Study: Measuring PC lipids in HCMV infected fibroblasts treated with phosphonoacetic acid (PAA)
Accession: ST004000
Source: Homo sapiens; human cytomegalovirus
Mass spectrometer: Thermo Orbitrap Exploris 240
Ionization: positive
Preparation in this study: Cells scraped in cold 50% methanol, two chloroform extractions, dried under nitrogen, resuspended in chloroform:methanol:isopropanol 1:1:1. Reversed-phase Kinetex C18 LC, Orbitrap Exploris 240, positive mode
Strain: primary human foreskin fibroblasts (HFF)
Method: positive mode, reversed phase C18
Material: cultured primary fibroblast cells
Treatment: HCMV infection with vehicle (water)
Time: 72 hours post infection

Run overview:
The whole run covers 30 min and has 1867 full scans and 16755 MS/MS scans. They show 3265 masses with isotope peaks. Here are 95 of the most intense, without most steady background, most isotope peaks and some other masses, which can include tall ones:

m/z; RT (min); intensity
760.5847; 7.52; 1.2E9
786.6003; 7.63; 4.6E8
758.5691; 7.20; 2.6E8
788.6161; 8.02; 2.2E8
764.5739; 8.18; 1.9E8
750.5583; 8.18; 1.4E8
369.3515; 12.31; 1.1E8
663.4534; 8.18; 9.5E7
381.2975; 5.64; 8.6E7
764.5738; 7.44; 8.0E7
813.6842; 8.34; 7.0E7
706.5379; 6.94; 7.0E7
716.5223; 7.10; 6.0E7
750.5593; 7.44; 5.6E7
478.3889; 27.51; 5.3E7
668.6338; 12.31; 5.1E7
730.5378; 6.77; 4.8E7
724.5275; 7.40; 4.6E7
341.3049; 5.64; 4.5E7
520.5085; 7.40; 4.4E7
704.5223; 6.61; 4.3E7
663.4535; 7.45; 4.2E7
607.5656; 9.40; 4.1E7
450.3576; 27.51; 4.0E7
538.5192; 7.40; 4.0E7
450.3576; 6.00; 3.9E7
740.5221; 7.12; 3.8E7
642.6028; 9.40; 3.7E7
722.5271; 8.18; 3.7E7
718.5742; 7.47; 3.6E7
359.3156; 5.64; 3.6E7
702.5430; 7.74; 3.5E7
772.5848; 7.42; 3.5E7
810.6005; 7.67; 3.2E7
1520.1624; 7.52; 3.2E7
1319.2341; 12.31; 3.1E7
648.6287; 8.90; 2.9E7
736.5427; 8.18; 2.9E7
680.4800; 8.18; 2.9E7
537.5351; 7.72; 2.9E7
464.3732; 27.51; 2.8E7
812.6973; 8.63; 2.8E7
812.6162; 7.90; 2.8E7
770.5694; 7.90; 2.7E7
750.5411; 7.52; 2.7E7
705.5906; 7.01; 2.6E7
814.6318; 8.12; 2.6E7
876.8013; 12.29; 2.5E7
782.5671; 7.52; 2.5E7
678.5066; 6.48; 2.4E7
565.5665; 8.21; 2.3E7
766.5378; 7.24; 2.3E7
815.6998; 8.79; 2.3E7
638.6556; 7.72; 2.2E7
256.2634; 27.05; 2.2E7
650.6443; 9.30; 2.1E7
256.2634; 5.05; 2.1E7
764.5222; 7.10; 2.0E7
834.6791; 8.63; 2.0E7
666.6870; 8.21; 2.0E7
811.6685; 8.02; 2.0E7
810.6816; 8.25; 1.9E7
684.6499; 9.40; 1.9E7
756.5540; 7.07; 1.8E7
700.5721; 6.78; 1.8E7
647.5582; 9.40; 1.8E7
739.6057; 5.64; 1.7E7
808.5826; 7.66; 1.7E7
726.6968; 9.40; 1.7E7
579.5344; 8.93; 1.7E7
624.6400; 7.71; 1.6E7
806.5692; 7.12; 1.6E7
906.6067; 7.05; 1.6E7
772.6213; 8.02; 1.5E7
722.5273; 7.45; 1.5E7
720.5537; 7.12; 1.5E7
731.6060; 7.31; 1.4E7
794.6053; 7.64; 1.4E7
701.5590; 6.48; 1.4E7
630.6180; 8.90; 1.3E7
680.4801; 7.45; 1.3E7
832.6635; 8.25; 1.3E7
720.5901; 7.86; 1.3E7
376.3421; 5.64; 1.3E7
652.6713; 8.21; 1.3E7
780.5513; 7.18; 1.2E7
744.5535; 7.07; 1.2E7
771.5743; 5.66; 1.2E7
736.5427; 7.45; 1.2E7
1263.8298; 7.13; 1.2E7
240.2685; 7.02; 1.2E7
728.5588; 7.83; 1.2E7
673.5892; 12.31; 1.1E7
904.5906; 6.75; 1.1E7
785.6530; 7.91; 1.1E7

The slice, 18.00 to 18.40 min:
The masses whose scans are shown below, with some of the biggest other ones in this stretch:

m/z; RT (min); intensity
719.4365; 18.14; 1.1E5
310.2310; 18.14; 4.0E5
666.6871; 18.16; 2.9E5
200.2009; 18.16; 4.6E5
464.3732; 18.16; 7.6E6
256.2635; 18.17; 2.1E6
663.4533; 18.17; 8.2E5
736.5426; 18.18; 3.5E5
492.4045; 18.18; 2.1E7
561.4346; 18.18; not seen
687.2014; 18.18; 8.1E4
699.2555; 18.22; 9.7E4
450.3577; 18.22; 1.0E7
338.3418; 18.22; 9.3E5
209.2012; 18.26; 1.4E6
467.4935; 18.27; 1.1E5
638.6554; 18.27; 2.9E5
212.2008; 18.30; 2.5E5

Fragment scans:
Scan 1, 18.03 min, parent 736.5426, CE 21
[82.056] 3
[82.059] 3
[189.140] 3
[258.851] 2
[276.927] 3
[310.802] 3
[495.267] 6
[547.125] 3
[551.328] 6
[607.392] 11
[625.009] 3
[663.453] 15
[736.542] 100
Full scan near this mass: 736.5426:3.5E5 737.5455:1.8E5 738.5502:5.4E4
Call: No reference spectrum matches. Candidate ion formulas, none certain: C46H75NO4P+ 0.33.

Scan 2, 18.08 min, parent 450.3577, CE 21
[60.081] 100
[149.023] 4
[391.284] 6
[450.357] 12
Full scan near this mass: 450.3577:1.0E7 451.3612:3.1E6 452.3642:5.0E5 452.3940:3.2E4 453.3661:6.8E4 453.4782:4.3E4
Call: Composition C27H48NO4+; not identified further.
Annotated peaks:
  m/z 60.081 C3H10N+
  m/z 149.023 C8H5O3+
  m/z 391.284 C24H39O4+ loss of C3H9N
  m/z 450.357 precursor

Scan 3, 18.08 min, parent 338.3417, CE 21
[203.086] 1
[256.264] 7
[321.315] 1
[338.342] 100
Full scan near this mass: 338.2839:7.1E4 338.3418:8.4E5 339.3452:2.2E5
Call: Likely formula C22H43NO ([M+H]+, ion C22H44NO+).
Annotated peaks:
  m/z 256.264 C16H34NO+ loss of C6H10
  m/z 321.315 C22H41O+ loss of NH3
  m/z 338.342 precursor

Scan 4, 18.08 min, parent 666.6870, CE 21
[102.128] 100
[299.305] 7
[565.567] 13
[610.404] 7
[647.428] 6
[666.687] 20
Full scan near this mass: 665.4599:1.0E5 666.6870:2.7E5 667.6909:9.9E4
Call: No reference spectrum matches. Candidate ion formulas, none certain: C42H88N3O2+ 0.29.

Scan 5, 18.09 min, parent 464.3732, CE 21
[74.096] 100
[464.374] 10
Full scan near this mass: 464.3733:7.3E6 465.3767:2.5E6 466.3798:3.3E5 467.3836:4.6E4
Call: Best ion formula, uncertain: C28H50NO4+.
Annotated peaks:
  m/z 74.096 C4H12N+
  m/z 464.374 precursor

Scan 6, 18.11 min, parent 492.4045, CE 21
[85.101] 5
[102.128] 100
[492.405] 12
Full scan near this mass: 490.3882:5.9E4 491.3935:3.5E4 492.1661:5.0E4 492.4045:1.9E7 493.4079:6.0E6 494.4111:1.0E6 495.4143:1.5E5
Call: Best ion formula, uncertain: C30H54NO4+.
Annotated peaks:
  m/z 85.101 C6H13+
  m/z 492.405 precursor

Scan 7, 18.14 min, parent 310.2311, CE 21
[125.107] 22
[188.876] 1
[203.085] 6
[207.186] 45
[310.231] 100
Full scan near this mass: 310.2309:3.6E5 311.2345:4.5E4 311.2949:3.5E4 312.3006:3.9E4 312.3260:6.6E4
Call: [M+H]+ of C17H31N3S; best candidate, uncertain: N,N'-dicyclohexylthiomorpholine-4-carboximidamide, C1CCC(N=C(NC2CCCCC2)N2CCSCC2)CC1. This scan alone may not settle the call.
Structure candidates for C17H31N3S [M+H]+, most likely first:
  52% N,N'-dicyclohexylthiomorpholine-4-carboximidamide, C1CCC(N=C(NC2CCCCC2)N2CCSCC2)CC1
  48% other
Annotated peaks:
  m/z 125.107 C7H13N2+
  m/z 207.186 C13H23N2+
  m/z 310.231 precursor

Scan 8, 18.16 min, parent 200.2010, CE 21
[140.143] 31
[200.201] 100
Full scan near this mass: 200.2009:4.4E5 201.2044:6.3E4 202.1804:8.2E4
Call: Likely formula C12H25NO ([M+H]+, ion C12H26NO+).
Annotated peaks:
  m/z 140.143 C9H18N+ loss of C3H8O
  m/z 200.201 precursor

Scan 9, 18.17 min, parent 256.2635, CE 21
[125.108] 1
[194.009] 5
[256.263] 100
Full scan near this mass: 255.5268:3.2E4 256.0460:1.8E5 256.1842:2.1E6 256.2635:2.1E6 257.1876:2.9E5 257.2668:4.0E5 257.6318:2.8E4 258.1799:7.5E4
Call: Composition C16H34NO+; not identified further. May be an in-source fragment. The spectrum may be mixed.

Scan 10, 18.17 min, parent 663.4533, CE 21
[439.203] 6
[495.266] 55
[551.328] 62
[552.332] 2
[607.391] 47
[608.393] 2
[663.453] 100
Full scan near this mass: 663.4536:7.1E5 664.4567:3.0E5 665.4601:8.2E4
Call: [M+H]+ of C42H63O4P, probably Tris(2,4-di-tert-butylphenyl)phosphate, CC(C)(C)c1ccc(OP(=O)(Oc2ccc(C(C)(C)C)cc2C(C)(C)C)Oc2ccc(C(C)(C)C)cc2C(C)(C)C)c(C(C)(C)C)c1. Likely class: Organic phosphoric acids and derivatives.
Structure candidates for C42H63O4P [M+H]+, most likely first:
  81% Tris(2,4-di-tert-butylphenyl)phosphate, CC(C)(C)c1ccc(OP(=O)(Oc2ccc(C(C)(C)C)cc2C(C)(C)C)Oc2ccc(C(C)(C)C)cc2C(C)(C)C)c(C(C)(C)C)c1
  19% other
Annotated peaks:
  m/z 439.203 C26H32O4P+
  m/z 495.266 C30H40O4P+
  m/z 551.328 C34H48O4P+
  m/z 607.391 C38H56O4P+ loss of C4H8
  m/z 663.453 precursor

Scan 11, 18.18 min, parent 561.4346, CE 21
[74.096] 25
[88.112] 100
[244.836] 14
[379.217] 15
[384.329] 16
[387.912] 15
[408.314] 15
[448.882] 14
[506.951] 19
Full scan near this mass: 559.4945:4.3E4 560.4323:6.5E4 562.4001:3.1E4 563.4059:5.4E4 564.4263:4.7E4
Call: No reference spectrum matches. Formula: undetermined.

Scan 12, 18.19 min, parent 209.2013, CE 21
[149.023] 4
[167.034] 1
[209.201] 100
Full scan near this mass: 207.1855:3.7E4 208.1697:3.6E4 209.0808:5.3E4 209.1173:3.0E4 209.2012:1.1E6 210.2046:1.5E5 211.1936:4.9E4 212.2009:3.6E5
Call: Composition C13H25N2+; not identified further. This scan alone may not settle the call.

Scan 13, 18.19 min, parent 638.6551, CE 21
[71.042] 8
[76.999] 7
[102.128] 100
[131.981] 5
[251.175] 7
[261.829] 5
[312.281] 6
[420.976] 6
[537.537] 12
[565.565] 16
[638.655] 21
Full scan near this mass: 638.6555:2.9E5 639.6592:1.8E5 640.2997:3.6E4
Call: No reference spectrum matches. Candidate ion formulas, none certain: C40H84N3O2+ 0.17.

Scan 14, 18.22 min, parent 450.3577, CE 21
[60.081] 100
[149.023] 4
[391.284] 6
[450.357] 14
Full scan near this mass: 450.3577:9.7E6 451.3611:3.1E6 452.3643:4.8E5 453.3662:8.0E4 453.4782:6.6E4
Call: Composition C27H48NO4+; not identified further.
Annotated peaks:
  m/z 60.081 C3H10N+
  m/z 149.023 C8H5O3+
  m/z 391.284 C24H39O4+ loss of C3H9N
  m/z 450.357 precursor

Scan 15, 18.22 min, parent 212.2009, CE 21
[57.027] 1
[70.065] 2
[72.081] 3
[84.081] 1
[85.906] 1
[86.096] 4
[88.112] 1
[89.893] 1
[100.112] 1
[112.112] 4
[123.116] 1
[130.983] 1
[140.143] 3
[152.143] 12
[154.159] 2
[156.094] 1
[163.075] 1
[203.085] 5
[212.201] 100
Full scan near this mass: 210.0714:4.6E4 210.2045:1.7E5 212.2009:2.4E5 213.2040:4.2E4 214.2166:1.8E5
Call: Composition C13H26NO+; not identified further.
Annotated peaks:
  m/z 70.065 C4H8N+
  m/z 72.081 C4H10N+
  m/z 84.081 C5H10N+
  m/z 86.096 C5H12N+
  m/z 88.112 C5H14N+
  m/z 100.112 C6H14N+
  m/z 112.112 C7H14N+
  m/z 123.116 C9H15+ loss of C4H11NO
  m/z 140.143 C9H18N+ loss of C4H8O
  m/z 152.143 C10H18N+ loss of C3H8O
  m/z 154.159 C10H20N+ loss of C3H6O
  m/z 212.201 precursor

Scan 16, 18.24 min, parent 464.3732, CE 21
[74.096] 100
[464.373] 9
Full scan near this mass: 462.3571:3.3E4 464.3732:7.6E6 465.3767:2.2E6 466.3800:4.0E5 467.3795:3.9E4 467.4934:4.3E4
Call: Best ion formula, uncertain: C28H50NO4+.
Annotated peaks:
  m/z 74.096 C4H12N+
  m/z 464.373 precursor

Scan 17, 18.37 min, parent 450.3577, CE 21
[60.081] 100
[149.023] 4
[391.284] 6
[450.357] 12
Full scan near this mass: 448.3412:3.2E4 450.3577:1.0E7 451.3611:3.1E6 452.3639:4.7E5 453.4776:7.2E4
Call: Composition C27H48NO4+; not identified further.
Annotated peaks:
  m/z 60.081 C3H10N+
  m/z 149.023 C8H5O3+
  m/z 391.284 C24H39O4+ loss of C3H9N
  m/z 450.357 precursor

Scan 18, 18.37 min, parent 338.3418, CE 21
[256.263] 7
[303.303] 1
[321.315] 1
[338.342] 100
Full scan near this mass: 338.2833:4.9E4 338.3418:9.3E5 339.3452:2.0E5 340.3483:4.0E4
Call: Composition C22H44NO+; not identified further.
Annotated peaks:
  m/z 256.263 C16H34NO+ loss of C6H10
  m/z 321.315 C22H41O+ loss of NH3
  m/z 338.342 precursor

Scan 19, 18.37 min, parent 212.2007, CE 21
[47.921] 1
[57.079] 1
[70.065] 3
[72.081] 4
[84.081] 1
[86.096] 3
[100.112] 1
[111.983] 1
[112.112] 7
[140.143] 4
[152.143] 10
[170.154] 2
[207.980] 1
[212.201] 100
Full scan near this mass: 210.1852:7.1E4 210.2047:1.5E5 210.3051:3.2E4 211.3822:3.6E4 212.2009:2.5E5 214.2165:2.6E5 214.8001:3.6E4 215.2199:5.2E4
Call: Composition C13H26NO+; not identified further.
Annotated peaks:
  m/z 70.065 C4H8N+
  m/z 72.081 C4H10N+
  m/z 84.081 C5H10N+
  m/z 86.096 C5H12N+
  m/z 100.112 C6H14N+
  m/z 112.112 C7H14N+
  m/z 140.143 C9H18N+ loss of C4H8O
  m/z 152.143 C10H18N+ loss of C3H8O
  m/z 170.154 C10H20NO+ loss of C3H6
  m/z 212.201 precursor

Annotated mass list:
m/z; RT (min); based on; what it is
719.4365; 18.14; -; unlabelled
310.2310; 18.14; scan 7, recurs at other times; tentatively N,N'-dicyclohexylthiomorpholine-4-carboximidamide, C17H31N3S [M+H]+ (perhaps background, or a peak's tail)
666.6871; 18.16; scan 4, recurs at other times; unlabelled (perhaps background, or a peak's tail)
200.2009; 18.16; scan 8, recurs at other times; probably C12H25NO [M+H]+ (perhaps background, or a peak's tail)
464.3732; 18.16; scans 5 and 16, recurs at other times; tentatively C28H50NO4+ (perhaps background, or a peak's tail)
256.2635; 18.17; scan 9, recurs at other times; probably C16H34NO+ (the spectrum may be mixed) (perhaps background, or a peak's tail)
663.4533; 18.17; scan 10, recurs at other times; likely Tris(2,4-di-tert-butylphenyl)phosphate, C42H63O4P [M+H]+, usually a lab contaminant (perhaps background, or a peak's tail)
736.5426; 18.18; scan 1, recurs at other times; unlabelled (perhaps background, or a peak's tail)
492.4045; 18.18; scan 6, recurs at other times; tentatively C30H54NO4+ (perhaps background, or a peak's tail)
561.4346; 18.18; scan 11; unlabelled
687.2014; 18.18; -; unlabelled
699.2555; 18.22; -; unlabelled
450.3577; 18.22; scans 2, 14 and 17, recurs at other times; C27H48NO4+ (perhaps background, or a peak's tail)
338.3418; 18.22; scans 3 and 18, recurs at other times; probably C22H43NO [M+H]+ (perhaps background, or a peak's tail)
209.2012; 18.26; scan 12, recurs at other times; probably C13H25N2+ (perhaps background, or a peak's tail)
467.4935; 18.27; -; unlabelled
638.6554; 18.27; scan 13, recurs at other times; unlabelled (perhaps background, or a peak's tail)
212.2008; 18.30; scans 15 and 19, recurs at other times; C13H26NO+ (perhaps background, or a peak's tail)